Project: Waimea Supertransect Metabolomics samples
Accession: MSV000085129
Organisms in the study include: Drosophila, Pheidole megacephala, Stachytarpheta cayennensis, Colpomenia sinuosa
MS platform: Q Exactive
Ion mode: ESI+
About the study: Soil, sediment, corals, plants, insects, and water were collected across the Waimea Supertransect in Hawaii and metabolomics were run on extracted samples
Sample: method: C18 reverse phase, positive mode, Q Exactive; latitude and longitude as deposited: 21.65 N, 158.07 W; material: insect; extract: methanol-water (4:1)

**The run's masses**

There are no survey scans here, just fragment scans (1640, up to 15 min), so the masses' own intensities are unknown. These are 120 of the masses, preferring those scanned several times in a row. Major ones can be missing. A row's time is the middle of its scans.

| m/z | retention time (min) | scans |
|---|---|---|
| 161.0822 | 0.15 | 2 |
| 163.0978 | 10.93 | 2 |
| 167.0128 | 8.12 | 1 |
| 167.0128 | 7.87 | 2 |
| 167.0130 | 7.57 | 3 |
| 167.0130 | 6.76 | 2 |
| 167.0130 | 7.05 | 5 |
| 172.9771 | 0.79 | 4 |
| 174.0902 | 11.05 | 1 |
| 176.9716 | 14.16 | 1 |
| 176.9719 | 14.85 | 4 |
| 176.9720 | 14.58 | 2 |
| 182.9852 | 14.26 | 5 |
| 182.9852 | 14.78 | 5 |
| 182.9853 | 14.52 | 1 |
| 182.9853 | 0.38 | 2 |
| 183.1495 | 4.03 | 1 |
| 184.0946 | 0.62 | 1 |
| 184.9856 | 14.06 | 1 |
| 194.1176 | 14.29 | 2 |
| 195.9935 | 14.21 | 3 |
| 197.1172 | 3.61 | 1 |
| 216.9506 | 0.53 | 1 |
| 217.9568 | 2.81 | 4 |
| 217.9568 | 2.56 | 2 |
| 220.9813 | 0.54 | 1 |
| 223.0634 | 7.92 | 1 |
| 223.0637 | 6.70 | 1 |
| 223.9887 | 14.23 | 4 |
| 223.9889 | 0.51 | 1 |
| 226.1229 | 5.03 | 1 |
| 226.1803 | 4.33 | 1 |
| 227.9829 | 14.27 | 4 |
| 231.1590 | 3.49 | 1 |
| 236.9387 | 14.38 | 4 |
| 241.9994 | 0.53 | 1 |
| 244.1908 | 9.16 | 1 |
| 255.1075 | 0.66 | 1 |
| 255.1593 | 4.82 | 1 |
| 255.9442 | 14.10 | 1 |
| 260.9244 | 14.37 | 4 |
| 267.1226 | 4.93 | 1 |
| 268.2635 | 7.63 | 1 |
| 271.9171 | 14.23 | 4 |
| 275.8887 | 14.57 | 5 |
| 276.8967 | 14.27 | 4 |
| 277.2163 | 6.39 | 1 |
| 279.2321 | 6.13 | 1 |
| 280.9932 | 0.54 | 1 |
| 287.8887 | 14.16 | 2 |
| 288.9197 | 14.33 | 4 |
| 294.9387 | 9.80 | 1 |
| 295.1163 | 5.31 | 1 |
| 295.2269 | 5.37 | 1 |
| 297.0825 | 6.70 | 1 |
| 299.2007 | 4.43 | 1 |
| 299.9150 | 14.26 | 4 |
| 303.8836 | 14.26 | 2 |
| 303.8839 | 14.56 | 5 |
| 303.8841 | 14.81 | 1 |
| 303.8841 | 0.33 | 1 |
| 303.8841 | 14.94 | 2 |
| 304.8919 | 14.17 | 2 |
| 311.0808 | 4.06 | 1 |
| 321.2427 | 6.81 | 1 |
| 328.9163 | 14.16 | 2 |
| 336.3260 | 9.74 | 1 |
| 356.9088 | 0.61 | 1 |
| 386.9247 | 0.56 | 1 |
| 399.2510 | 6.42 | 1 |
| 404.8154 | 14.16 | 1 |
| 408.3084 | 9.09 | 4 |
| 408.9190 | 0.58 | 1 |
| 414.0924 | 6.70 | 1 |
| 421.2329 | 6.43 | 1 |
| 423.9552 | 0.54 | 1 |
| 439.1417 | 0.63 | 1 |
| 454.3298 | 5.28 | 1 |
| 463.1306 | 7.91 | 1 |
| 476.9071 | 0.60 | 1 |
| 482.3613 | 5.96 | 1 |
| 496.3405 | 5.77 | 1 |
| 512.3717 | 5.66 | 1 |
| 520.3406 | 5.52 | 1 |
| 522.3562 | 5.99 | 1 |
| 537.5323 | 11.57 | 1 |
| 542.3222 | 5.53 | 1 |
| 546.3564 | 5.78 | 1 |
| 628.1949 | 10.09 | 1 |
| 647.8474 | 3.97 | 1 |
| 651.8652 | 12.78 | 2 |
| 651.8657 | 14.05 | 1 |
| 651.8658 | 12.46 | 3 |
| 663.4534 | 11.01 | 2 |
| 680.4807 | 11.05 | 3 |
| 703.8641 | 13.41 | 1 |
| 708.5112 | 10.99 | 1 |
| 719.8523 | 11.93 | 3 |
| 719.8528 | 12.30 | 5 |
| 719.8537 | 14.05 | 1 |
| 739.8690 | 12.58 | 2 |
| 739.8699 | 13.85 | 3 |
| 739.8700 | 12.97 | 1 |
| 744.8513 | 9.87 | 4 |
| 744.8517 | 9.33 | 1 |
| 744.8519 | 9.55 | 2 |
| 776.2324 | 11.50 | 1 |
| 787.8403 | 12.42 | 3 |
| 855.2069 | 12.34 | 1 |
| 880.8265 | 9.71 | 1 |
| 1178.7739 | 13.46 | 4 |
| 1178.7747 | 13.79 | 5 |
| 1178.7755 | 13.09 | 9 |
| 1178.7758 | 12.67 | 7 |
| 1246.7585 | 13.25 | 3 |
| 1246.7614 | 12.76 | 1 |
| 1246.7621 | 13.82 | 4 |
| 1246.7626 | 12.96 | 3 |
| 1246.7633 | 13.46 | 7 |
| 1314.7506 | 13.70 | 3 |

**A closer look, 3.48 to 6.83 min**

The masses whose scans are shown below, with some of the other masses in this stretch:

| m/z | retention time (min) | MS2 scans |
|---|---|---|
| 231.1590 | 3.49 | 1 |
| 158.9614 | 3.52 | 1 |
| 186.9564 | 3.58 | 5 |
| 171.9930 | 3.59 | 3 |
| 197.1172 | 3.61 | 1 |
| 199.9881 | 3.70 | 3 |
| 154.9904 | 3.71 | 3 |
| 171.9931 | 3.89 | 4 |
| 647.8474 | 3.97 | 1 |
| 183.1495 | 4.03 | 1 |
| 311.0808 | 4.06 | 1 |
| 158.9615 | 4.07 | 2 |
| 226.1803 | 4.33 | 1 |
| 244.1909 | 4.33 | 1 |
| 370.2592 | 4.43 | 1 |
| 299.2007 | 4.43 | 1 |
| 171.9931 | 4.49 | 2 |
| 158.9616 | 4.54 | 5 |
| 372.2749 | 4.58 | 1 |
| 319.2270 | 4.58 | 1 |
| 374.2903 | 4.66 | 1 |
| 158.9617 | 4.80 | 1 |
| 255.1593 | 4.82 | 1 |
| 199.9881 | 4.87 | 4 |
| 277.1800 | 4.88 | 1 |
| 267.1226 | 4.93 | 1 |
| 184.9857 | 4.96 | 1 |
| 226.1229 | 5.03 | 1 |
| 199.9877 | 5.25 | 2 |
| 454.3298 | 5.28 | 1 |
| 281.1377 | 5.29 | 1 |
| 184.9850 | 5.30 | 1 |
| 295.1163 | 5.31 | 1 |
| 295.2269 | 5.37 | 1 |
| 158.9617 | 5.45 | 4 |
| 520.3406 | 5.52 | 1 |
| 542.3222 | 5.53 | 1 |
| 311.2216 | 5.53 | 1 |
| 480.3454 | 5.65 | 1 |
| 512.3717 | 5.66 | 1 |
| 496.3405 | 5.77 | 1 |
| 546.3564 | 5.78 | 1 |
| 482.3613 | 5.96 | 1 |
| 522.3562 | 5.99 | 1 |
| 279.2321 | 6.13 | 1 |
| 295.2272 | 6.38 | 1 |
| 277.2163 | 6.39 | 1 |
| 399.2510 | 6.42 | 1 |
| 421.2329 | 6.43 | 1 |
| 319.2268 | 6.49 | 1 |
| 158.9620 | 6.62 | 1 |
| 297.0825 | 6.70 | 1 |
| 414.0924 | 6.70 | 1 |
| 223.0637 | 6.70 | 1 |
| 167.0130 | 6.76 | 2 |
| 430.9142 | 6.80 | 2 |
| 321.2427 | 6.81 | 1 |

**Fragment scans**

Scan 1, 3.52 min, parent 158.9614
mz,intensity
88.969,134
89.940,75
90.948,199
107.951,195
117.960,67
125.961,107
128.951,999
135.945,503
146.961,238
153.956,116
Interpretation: Likely salt cluster ion. Confidence 0.80.

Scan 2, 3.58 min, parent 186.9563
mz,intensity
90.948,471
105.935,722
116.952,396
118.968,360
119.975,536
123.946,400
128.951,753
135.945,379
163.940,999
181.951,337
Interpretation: Likely inorganic or metal-containing ion. Confidence 0.80.

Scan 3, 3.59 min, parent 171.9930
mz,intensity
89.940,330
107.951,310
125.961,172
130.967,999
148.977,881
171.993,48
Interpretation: Likely inorganic or metal-containing ion. Confidence 0.80.

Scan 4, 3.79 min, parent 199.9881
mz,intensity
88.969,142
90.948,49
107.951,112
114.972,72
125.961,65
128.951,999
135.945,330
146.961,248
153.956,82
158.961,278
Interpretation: Likely inorganic or metal-containing ion. Confidence 0.80.

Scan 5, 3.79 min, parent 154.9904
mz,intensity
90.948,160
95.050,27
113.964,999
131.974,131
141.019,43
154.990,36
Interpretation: Reads as iron adduct ion (FeC4H7N2O+). Confidence 0.86.

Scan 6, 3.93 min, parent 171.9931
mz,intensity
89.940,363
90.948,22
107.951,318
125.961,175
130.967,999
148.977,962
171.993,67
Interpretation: Likely inorganic or metal-containing ion. Confidence 0.80.

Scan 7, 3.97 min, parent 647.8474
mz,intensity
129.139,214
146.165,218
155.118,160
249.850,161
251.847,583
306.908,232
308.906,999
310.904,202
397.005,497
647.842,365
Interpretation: Likely inorganic or metal-containing ion. Confidence 0.80.

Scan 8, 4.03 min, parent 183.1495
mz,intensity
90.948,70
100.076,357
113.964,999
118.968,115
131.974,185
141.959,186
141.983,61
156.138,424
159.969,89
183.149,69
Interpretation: Ion formula C10H19N2O+; adduct and structure open. This scan alone may not settle the call. Some main peaks are unassigned, so the spectrum may be mixed.

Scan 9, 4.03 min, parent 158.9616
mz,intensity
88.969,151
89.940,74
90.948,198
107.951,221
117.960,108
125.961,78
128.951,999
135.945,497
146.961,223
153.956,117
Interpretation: Likely salt cluster ion. Confidence 0.80.

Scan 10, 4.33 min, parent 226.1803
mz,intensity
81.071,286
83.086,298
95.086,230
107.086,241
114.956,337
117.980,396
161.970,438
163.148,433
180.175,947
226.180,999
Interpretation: Tentative composition C13H24NO2+. Confidence 0.81.
Candidates for C13H25NO3 [M+H-H2O]+, with the chance of each:
  13-amino-13-oxotridecanoic acid, NC(=O)CCCCCCCCCCCC(=O)O (in silico) (11%)
  none of these (89%)
Peaks:
  m/z 226.180 C13H24NO2+ precursor
  m/z 180.175 C12H22N+ (loss of CH2O2)
  m/z 163.148 C12H19+ (loss of CH5NO2)
  m/z 107.086 C8H11+ (loss of C5H13NO2)
  m/z 95.086 C7H11+ (loss of C6H13NO2)
  m/z 83.086 C6H11+ (loss of C7H13NO2)
  m/z 81.071 C6H9+ (loss of C7H15NO2)

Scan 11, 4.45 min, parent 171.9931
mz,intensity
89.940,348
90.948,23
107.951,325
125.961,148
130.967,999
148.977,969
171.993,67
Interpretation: Likely inorganic or metal-containing ion. Confidence 0.80.

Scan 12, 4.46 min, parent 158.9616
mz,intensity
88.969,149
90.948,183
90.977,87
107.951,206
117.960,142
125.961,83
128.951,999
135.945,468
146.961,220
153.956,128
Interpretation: Likely salt cluster ion. Confidence 0.80.

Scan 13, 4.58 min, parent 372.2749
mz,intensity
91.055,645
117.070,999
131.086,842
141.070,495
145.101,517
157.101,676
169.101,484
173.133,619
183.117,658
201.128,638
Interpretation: Ion C20H38NO5+, likely [M+NH4]+ of C20H34O5; structure open. Confidence 0.85.
Candidates for C20H34O5 [M+NH4]+, with the chance of each:
  13,14-dihydro-15-keto-PGF2alpha (LMFA03010027), CCCCCC(=O)CCC1C(O)CC(O)C1CC=CCCCC(=O)O (27%)
  none of these (73%)
Peaks:
  m/z 201.128 C14H17O+
  m/z 183.117 C14H15+
  m/z 173.133 C13H17+
  m/z 169.101 C13H13+
  m/z 157.101 C12H13+
  m/z 145.101 C11H13+
  m/z 141.070 C11H9+
  m/z 131.086 C10H11+
  m/z 117.070 C9H9+
  m/z 91.055 C7H7+

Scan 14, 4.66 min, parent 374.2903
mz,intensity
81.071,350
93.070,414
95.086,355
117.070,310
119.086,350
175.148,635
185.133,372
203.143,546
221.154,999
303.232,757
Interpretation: Tentative composition C20H40NO5+. Confidence 0.86.
Peaks:
  m/z 303.232 C20H31O2+
  m/z 203.143 C14H19O+
  m/z 185.133 C14H17+
  m/z 175.148 C13H19+
  m/z 119.086 C9H11+
  m/z 117.070 C9H9+
  m/z 95.086 C7H11+
  m/z 93.070 C7H9+
  m/z 81.071 C6H9+

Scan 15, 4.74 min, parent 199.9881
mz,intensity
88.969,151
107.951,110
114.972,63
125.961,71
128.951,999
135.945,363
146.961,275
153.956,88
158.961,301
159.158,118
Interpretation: Likely inorganic or metal-containing ion. Confidence 0.80.

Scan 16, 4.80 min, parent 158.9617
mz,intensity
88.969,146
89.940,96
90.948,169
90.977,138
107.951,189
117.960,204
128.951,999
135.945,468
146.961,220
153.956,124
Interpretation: Likely salt cluster ion. Confidence 0.80.

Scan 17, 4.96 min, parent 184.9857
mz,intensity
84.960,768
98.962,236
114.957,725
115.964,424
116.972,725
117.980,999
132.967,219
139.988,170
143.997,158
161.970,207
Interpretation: Likely inorganic or metal-containing ion. Confidence 0.80.

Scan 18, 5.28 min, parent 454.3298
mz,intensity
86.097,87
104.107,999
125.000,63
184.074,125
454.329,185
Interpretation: Likely the lipid LPC O-14:0 (C22H48NO6P, [M+H]+). Confidence 0.80.
Peaks:
  m/z 454.329 C22H49NO6P+ precursor
  m/z 184.074 C5H15NO4P+
  m/z 125.000 C2H6O4P+
  m/z 104.107 C5H14NO+
  m/z 86.097 C5H12N+

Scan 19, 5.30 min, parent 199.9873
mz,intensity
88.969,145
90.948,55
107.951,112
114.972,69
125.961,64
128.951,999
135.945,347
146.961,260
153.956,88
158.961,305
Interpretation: Likely inorganic or metal-containing ion. Confidence 0.80.

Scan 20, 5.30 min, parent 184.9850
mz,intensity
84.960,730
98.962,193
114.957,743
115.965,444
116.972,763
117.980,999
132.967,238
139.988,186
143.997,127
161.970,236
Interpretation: Likely inorganic or metal-containing ion. Confidence 0.80.

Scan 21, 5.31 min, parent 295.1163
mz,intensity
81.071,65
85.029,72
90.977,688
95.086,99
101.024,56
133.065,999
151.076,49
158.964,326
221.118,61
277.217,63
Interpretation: Tentative composition C15H19O6+. This scan alone may not settle the call. Some main peaks are unassigned, so the spectrum may be mixed.

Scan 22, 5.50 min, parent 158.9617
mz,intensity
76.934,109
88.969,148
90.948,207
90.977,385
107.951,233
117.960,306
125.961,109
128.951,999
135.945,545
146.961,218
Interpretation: Likely salt cluster ion. Confidence 0.80.

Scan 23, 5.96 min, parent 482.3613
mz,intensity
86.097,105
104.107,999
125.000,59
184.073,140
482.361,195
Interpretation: Likely the lipid LPC O-16:0 (C24H52NO6P, [M+H]+). Confidence 0.84.
Peaks:
  m/z 482.361 C24H53NO6P+ precursor
  m/z 184.073 C5H15NO4P+
  m/z 125.000 C2H6O4P+
  m/z 104.107 C5H14NO+
  m/z 86.097 C5H12N+

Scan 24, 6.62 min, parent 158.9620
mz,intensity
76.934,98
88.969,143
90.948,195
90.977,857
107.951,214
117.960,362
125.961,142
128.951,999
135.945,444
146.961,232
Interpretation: Likely salt cluster ion. Confidence 0.80.

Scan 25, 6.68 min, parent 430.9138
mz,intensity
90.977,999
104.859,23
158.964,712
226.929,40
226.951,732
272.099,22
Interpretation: Likely salt cluster ion. Confidence 0.84.

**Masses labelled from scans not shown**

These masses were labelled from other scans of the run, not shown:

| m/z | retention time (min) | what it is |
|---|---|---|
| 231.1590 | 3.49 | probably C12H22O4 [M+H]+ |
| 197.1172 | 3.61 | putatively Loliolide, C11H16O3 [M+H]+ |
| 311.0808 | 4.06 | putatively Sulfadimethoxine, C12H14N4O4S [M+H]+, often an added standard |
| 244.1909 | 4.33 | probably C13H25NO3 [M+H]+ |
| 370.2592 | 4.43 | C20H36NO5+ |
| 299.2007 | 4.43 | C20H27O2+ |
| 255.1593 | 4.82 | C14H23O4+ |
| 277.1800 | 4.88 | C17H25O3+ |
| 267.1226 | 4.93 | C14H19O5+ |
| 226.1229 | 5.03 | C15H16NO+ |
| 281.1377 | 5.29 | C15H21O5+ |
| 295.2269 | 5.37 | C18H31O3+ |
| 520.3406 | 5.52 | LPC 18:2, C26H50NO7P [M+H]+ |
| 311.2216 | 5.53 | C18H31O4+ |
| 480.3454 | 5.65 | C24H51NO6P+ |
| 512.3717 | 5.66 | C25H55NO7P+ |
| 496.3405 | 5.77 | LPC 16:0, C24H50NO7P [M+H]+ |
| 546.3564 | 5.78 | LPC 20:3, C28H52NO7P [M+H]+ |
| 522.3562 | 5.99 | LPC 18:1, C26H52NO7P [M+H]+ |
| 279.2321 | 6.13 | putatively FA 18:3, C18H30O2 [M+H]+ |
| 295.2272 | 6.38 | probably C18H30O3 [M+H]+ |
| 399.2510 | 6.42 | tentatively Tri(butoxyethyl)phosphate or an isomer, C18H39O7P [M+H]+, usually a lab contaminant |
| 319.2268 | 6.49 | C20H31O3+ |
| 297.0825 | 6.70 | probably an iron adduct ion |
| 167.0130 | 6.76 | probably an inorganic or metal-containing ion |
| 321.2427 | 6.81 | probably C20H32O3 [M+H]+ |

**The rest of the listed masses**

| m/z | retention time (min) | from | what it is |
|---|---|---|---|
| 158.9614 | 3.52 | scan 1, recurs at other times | probably a salt cluster ion (perhaps background, or a peak's tail) |
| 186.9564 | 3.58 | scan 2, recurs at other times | probably an inorganic or metal-containing ion (perhaps background, or a peak's tail) |
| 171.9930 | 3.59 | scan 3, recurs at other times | probably an inorganic or metal-containing ion (perhaps background, or a peak's tail) |
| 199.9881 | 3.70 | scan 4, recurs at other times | probably an inorganic or metal-containing ion (perhaps background, or a peak's tail) |
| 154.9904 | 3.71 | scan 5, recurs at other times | probably an iron adduct ion (perhaps background, or a peak's tail) |
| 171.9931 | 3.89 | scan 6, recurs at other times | probably an inorganic or metal-containing ion (perhaps background, or a peak's tail) |
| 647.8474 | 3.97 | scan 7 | probably an inorganic or metal-containing ion |
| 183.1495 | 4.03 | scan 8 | probably C10H19N2O+ (the spectrum may be mixed) |
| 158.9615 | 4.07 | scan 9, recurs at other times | probably a salt cluster ion (perhaps background, or a peak's tail) |
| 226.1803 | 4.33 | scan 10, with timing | probably [M+H-H2O]+ of the molecule that gives 244.1909 (C13H25NO3) |
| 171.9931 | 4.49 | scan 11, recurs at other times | probably an inorganic or metal-containing ion (perhaps background, or a peak's tail) |
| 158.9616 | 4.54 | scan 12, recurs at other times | probably a salt cluster ion (perhaps background, or a peak's tail) |
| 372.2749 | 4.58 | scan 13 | probably C20H34O5 [M+NH4]+ |
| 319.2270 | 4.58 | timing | probably [M+H-2H2O]+ of the molecule that gives 372.2749 (C20H34O5) |
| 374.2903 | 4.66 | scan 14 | tentatively C20H40NO5+ |
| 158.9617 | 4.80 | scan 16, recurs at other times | probably a salt cluster ion (perhaps background, or a peak's tail) |
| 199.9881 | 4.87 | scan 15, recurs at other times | probably an inorganic or metal-containing ion (perhaps background, or a peak's tail) |
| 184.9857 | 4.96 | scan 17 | probably an inorganic or metal-containing ion |
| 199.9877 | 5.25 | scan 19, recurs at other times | probably an inorganic or metal-containing ion (perhaps background, or a peak's tail) |
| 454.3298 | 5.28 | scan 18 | likely LPC O-14:0, C22H48NO6P [M+H]+ |
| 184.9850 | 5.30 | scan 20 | probably an inorganic or metal-containing ion |
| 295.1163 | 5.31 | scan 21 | tentatively C15H19O6+ (the spectrum may be mixed) |
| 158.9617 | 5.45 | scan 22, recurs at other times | probably a salt cluster ion (perhaps background, or a peak's tail) |
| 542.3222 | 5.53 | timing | probably [M+Na]+ of the molecule that gives 520.3406 (LPC 18:2) |
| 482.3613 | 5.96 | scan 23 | likely LPC O-16:0, C24H52NO6P [M+H]+ |
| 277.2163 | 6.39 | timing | probably [M+H-H2O]+ of the molecule that gives 295.2272 (C18H30O3) |
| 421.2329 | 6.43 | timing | probably [M+Na]+ of the molecule that gives 399.2510 (tentatively Tri(butoxyethyl)phosphate or an isomer), usually a lab contaminant |
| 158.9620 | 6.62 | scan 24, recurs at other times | probably a salt cluster ion (perhaps background, or a peak's tail) |
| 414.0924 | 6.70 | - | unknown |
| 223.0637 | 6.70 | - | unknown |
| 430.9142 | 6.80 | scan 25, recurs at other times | probably a salt cluster ion (perhaps background, or a peak's tail) |

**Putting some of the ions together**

- At 4.33 min, 2 masses probably come from one molecule, C13H25NO3: 244.1909 [M+H]+ and 226.1803 [M+H-H2O]+.
- At 4.58 min, 2 masses probably come from one molecule, C20H34O5: 372.2749 [M+NH4]+ and 319.2270 [M+H-2H2O]+.
- At 5.52 min, 2 masses probably come from one molecule, LPC 18:2 (C26H50NO7P): 520.3406 [M+H]+ and 542.3222 [M+Na]+.
- At 6.38 min, 2 masses probably come from one molecule, C18H30O3: 295.2272 [M+H]+ and 277.2163 [M+H-H2O]+.
- At 6.42 min, 2 masses probably come from one molecule, tentatively Tri(butoxyethyl)phosphate or an isomer (C18H39O7P), usually a lab contaminant: 399.2510 [M+H]+ and 421.2329 [M+Na]+.